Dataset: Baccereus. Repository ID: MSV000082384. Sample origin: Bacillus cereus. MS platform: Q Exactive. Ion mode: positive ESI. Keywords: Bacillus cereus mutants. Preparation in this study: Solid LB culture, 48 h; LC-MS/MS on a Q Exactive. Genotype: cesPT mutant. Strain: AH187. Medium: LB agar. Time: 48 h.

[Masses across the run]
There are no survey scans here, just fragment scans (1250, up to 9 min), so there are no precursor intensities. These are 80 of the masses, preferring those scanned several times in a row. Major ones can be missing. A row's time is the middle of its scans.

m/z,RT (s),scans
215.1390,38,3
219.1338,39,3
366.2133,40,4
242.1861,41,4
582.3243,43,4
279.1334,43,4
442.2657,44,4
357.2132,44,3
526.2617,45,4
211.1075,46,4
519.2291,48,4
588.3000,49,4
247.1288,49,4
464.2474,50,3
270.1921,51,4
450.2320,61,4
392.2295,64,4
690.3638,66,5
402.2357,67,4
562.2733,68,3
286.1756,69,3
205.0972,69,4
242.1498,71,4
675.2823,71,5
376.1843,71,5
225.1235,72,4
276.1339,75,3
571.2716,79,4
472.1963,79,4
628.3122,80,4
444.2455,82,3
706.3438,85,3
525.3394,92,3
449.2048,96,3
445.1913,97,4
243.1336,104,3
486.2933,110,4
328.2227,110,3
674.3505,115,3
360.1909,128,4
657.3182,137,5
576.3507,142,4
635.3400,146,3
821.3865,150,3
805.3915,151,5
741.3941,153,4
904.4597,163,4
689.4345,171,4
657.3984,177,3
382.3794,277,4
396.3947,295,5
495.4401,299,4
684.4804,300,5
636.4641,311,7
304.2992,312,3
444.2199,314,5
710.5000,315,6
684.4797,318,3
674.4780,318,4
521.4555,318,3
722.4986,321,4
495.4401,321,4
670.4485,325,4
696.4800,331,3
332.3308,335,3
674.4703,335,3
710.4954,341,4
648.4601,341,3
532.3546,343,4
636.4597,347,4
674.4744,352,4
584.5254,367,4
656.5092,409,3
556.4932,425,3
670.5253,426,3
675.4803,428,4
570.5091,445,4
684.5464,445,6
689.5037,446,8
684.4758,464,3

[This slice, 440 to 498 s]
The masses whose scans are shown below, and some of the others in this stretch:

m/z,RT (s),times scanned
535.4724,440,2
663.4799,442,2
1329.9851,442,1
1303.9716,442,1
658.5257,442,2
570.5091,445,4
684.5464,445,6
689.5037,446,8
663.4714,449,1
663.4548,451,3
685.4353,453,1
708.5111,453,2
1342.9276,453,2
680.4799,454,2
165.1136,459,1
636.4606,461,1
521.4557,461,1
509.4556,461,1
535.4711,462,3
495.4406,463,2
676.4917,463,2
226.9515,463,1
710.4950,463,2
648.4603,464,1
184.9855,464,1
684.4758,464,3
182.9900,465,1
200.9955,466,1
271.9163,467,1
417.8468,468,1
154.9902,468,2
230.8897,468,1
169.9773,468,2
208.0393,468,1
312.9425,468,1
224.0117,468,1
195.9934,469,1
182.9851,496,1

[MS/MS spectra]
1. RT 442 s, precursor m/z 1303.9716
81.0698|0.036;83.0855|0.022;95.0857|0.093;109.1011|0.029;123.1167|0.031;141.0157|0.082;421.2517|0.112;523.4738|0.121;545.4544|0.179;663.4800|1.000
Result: Ion formula C74H136NaO16+; adduct and structure open. This ion alone may not settle the call. Much of the strong signal is not assigned to this ion.

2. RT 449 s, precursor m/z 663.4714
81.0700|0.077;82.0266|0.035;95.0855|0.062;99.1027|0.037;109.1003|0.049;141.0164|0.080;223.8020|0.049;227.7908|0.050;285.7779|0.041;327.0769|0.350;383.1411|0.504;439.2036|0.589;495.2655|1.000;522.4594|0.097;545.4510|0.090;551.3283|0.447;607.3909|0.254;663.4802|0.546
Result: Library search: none. Formula: undetermined. Fragments with one fitting formula: 95.0855 C7H11+, 81.0700 C6H9+.

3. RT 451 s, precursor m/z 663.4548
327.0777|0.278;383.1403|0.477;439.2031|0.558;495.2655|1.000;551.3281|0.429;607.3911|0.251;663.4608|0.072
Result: Ion formula C42H64O4P+; adduct and structure open. Likely class: Organic phosphoric acids and derivatives.
Peaks: m/z 327.0777 C18H16O4P+ | m/z 383.1403 C22H24O4P+ | m/z 439.2031 C26H32O4P+ | m/z 495.2655 C30H40O4P+ | m/z 551.3281 C34H48O4P+ | m/z 607.3911 C38H56O4P+ | m/z 663.4608 C42H64O4P+ (precursor)

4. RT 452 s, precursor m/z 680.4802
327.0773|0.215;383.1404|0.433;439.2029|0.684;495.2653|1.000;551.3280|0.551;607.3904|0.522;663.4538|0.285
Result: [M+NH4]+ of C42H63O4P, probably Tris(2,4-di-tert-butylphenyl)phosphate, CC(C)(C)c1ccc(OP(=O)(Oc2ccc(C(C)(C)C)cc2C(C)(C)C)Oc2ccc(C(C)(C)C)cc2C(C)(C)C)c(C(C)(C)C)c1. Likely class: Organic phosphoric acids and derivatives.
Candidates for C42H63O4P [M+NH4]+, with the chance of each: Tris(2,4-di-tert-butylphenyl)phosphate, CC(C)(C)c1ccc(OP(=O)(Oc2ccc(C(C)(C)C)cc2C(C)(C)C)Oc2ccc(C(C)(C)C)cc2C(C)(C)C)c(C(C)(C)C)c1 (0.84) | something else (0.16)
Peaks: m/z 327.0773 C18H16O4P+ | m/z 383.1404 C22H24O4P+ | m/z 439.2029 C26H32O4P+ | m/z 495.2653 C30H40O4P+ | m/z 551.3280 C34H48O4P+ | m/z 607.3904 C38H56O4P+ | m/z 663.4538 C42H64O4P+

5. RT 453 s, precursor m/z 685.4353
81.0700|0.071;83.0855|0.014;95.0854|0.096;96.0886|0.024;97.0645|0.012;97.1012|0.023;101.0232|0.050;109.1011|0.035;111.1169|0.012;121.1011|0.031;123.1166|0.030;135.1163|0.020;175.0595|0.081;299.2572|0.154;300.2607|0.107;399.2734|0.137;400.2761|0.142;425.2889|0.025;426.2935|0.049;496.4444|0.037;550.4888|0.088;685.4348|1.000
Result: Appears at about the same time as scan 4, and together they fit one molecule, C42H63O4P, as [M+NH4]+ there and [M+Na]+ here. That would make the ion C42H63NaO4P+.

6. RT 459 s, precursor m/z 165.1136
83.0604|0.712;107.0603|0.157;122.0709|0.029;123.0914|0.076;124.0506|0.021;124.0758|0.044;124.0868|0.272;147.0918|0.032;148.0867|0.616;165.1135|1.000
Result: Ion formula C8H13N4+; adduct and structure open.
Peaks: m/z 83.0604 C4H7N2+ | m/z 107.0603 C6H7N2+ | m/z 122.0709 C6H8N3+ | m/z 123.0914 C7H11N2+ | m/z 124.0868 C6H10N3+ | m/z 148.0867 C8H10N3+ | m/z 165.1135 C8H13N4+ (precursor)

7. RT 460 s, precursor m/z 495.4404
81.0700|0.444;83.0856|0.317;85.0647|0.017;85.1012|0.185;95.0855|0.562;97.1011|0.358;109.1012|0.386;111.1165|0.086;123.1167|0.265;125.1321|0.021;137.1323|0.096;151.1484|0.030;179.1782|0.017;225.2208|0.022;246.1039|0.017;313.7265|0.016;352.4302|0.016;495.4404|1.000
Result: Best ion formula, uncertain: C31H59O4+.
Peaks: m/z 81.0700 C6H9+ | m/z 83.0856 C6H11+ | m/z 85.1012 C6H13+ | m/z 95.0855 C7H11+ | m/z 97.1011 C7H13+ | m/z 109.1012 C8H13+ | m/z 111.1165 C8H15+ | m/z 123.1167 C9H15+ | m/z 137.1323 C10H17+ | m/z 151.1484 C11H19+ | m/z 495.4404 C31H59O4+ (precursor)

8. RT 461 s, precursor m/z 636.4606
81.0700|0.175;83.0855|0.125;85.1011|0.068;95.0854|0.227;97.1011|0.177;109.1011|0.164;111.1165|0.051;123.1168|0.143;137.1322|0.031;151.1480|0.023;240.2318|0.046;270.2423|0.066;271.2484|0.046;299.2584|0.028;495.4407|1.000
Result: phosphatidylethanolamine; PE 28:0; C33H66NO8P; [M+H]+.
Peaks: m/z 81.0700 C6H9+ | m/z 83.0855 C6H11+ | m/z 85.1011 C6H13+ | m/z 95.0854 C7H11+ | m/z 97.1011 C7H13+ | m/z 109.1011 C8H13+ | m/z 111.1165 C8H15+ | m/z 123.1168 C9H15+ | m/z 240.2318 C15H30NO+ | m/z 270.2423 C16H32NO2+ | m/z 495.4407 C31H59O4+

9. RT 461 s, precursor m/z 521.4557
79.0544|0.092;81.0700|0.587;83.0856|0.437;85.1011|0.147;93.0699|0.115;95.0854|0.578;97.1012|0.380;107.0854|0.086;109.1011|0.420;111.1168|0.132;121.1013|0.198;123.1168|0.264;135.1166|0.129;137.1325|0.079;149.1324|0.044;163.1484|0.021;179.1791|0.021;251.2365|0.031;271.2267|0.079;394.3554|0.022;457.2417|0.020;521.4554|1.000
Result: Ion formula C33H61O4+; adduct and structure open. Likely class: Glycerolipids.
Peaks: m/z 79.0544 C6H7+ | m/z 81.0700 C6H9+ | m/z 83.0856 C6H11+ | m/z 85.1011 C6H13+ | m/z 93.0699 C7H9+ | m/z 95.0854 C7H11+ | m/z 97.1012 C7H13+ | m/z 107.0854 C8H11+ | m/z 109.1011 C8H13+ | m/z 111.1168 C8H15+ | m/z 121.1013 C9H13+ | m/z 123.1168 C9H15+ | m/z 135.1166 C10H15+ | m/z 137.1325 C10H17+ | m/z 149.1324 C11H17+ | m/z 251.2365 C17H31O+ | m/z 271.2267 C16H31O3+ | m/z 521.4554 C33H61O4+ (precursor)

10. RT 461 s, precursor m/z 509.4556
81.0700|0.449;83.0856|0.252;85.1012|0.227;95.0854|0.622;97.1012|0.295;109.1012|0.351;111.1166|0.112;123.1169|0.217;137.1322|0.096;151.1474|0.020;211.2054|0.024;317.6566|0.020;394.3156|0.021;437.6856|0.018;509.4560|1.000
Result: Best ion formula, uncertain: C32H61O4+. Possibly formed in the source.
Peaks: m/z 81.0700 C6H9+ | m/z 83.0856 C6H11+ | m/z 85.1012 C6H13+ | m/z 95.0854 C7H11+ | m/z 97.1012 C7H13+ | m/z 109.1012 C8H13+ | m/z 111.1166 C8H15+ | m/z 123.1169 C9H15+ | m/z 137.1322 C10H17+ | m/z 509.4560 C32H61O4+ (precursor)

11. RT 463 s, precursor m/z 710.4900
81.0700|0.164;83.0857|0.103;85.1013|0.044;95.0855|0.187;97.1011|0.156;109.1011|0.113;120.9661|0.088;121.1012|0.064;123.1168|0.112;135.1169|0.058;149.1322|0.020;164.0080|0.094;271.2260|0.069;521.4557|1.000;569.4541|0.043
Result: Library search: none. Formula: undetermined. Fragments with one fitting formula: 135.1169 C10H15+, 123.1168 C9H15+, 121.1012 C9H13+, 109.1011 C8H13+, 97.1011 C7H13+, 95.0855 C7H11+, 83.0857 C6H11+, 81.0700 C6H9+.

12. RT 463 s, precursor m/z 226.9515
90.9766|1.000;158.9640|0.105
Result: Likely salt cluster ion.

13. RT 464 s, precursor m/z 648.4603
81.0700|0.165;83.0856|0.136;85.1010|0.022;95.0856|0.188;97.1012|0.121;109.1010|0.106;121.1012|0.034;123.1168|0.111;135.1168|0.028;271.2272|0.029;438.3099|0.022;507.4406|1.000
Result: PE 29:1, C34H66NO8P, [M+H]+; phosphatidylethanolamine by its class-specific fragments.
Peaks: m/z 81.0700 C6H9+ | m/z 83.0856 C6H11+ | m/z 95.0856 C7H11+ | m/z 97.1012 C7H13+ | m/z 109.1010 C8H13+ | m/z 123.1168 C9H15+ | m/z 507.4406 C32H59O4+

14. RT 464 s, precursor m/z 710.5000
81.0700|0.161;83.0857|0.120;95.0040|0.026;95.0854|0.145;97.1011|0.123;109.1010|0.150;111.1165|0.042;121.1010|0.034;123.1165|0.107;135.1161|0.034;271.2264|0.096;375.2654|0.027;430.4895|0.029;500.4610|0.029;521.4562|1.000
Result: Likely formula C36H69O10P ([M+NH4]+, ion C36H73NO10P+). Likely class: Glycerophospholipids.
Peaks: m/z 81.0700 C6H9+ | m/z 83.0857 C6H11+ | m/z 95.0854 C7H11+ | m/z 97.1011 C7H13+ | m/z 109.1010 C8H13+ | m/z 111.1165 C8H15+ | m/z 123.1165 C9H15+ | m/z 271.2264 C16H31O3+ | m/z 521.4562 C33H61O4+

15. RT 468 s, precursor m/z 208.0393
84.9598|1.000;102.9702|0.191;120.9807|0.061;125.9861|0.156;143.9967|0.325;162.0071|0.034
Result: Reads as calcium adduct ion (CaC7H10N3O2+).

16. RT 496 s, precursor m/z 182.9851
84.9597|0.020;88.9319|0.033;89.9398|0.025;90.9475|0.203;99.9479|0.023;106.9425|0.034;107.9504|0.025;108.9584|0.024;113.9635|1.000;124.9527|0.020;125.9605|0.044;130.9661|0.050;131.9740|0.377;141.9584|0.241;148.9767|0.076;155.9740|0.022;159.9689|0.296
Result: Likely inorganic or metal-containing ion.

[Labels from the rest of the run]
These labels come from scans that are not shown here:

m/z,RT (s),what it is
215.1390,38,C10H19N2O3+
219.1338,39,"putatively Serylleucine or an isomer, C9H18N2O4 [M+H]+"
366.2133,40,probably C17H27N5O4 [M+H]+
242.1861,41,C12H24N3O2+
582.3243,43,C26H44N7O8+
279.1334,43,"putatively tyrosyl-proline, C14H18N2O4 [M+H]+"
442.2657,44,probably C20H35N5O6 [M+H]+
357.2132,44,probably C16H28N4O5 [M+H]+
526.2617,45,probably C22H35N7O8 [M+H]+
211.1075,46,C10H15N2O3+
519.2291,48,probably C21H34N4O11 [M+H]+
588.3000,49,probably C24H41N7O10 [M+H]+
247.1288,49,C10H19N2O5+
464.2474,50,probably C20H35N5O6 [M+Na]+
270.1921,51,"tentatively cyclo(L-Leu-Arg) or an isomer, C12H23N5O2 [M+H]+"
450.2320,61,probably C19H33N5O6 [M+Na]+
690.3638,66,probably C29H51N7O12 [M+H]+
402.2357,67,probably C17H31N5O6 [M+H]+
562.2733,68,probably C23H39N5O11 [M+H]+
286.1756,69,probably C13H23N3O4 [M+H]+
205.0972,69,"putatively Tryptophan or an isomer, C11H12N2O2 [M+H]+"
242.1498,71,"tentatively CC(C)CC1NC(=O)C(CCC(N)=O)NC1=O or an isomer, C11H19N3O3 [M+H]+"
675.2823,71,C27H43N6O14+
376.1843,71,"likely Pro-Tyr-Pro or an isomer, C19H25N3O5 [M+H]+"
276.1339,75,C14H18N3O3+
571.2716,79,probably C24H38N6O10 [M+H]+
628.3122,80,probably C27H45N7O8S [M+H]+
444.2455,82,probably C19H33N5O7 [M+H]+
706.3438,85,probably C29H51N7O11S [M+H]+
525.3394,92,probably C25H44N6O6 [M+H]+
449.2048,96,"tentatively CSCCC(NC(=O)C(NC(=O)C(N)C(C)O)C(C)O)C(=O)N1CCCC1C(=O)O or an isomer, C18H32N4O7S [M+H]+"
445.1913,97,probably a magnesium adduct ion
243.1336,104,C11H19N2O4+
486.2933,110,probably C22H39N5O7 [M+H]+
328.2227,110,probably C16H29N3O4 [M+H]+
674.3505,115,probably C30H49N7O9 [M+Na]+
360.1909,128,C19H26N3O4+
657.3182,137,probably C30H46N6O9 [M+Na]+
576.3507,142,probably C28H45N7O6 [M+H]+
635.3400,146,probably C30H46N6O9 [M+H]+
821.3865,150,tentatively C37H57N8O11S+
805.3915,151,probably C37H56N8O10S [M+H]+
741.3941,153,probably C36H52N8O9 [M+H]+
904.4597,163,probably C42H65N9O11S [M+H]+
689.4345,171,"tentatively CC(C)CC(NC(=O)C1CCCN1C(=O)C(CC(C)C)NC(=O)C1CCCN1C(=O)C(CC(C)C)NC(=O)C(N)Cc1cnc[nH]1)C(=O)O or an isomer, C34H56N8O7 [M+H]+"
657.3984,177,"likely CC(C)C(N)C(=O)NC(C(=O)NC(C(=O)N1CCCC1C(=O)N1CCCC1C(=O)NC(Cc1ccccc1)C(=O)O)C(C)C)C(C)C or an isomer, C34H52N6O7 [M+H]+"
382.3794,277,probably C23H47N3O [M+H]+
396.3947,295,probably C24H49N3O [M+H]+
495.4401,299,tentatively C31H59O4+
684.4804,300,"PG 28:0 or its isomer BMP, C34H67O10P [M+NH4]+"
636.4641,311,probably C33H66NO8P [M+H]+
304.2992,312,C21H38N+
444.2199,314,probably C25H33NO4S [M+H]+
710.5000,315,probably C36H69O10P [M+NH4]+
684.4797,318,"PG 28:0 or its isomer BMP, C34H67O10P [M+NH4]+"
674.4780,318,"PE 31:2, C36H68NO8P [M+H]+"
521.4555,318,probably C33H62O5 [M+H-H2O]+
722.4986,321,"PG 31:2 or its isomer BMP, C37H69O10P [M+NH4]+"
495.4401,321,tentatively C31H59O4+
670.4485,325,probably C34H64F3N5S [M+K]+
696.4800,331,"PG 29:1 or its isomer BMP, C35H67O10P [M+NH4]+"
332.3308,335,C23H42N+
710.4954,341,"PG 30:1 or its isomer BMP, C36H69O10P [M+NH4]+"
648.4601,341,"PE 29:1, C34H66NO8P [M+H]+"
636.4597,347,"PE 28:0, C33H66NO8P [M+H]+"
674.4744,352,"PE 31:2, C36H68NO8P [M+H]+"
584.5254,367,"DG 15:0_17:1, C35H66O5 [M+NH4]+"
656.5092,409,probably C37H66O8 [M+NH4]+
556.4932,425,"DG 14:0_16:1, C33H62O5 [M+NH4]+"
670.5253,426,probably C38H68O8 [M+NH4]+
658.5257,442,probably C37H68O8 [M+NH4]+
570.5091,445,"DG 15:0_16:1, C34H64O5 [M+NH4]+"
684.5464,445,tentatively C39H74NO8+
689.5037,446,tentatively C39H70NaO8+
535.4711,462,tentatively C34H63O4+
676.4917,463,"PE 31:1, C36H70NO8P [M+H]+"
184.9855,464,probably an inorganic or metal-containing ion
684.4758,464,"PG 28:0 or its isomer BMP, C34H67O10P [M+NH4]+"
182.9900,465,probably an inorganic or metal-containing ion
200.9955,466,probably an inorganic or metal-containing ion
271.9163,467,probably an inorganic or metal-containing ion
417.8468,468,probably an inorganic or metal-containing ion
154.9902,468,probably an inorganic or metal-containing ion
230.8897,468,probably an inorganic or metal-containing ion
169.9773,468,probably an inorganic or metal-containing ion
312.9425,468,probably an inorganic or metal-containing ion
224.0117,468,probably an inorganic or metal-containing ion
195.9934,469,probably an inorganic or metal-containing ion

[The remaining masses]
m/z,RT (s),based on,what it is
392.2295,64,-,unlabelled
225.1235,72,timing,probably [M+H-NH3]+ of the molecule that gives 242.1498 (tentatively CC(C)CC1NC(=O)C(CCC(N)=O)NC1=O or an isomer)
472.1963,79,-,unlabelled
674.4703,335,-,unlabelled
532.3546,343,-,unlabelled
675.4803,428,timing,probably [M+Na]+ of the molecule that gives 670.5253 (C38H68O8)
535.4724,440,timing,probably [M+H-H2O]+ of the molecule that gives 570.5091 (DG 15:0_16:1)
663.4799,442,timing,probably [M+Na]+ of the molecule that gives 658.5257 (C37H68O8)
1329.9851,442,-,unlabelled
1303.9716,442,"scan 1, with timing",probably [2M+Na]+ of the molecule that gives 658.5257 (C37H68O8)
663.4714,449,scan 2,unlabelled
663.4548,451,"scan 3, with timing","probably [M+H]+ of the molecule that gives 680.4799 (likely Tris(2,4-di-tert-butylphenyl)phosphate), usually a lab contaminant"
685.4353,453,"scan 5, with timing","probably [M+Na]+ of the molecule that gives 680.4799 (likely Tris(2,4-di-tert-butylphenyl)phosphate), usually a lab contaminant"
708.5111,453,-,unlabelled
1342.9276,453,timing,"probably [2M+NH4]+ of the molecule that gives 680.4799 (likely Tris(2,4-di-tert-butylphenyl)phosphate), usually a lab contaminant"
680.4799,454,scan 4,"likely Tris(2,4-di-tert-butylphenyl)phosphate, C42H63O4P [M+NH4]+, usually a lab contaminant"
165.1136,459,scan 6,C8H13N4+
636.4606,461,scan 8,"PE 28:0, C33H66NO8P [M+H]+"
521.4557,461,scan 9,C33H61O4+
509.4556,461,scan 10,tentatively C32H61O4+
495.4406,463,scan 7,tentatively C31H59O4+
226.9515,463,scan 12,probably a salt cluster ion
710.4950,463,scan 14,probably C36H69O10P [M+NH4]+
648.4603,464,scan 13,"PE 29:1, C34H66NO8P [M+H]+"
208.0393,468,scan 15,probably a calcium adduct ion
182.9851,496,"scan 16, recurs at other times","probably an inorganic or metal-containing ion (perhaps background, or a peak's tail)"

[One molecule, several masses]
- At 71 s, 2 masses probably come from one molecule, tentatively CC(C)CC1NC(=O)C(CCC(N)=O)NC1=O or an isomer (C11H19N3O3): 242.1498 [M+H]+ and 225.1235 [M+H-NH3]+.
- At 426 s, 2 masses probably come from one molecule, C38H68O8: 670.5253 [M+NH4]+ and 675.4803 [M+Na]+.
- At 442 s, 3 masses probably come from one molecule, C37H68O8: 658.5257 [M+NH4]+, 663.4799 [M+Na]+ and 1303.9716 [2M+Na]+.
- At 445 s, 2 masses probably come from one molecule, DG 15:0_16:1 (C34H64O5): 570.5091 [M+NH4]+ and 535.4724 [M+H-H2O]+.
- At 454 s, 4 masses probably come from one molecule, likely Tris(2,4-di-tert-butylphenyl)phosphate (C42H63O4P), usually a lab contaminant: 680.4799 [M+NH4]+, 663.4548 [M+H]+, 685.4353 [M+Na]+ and 1342.9276 [2M+NH4]+.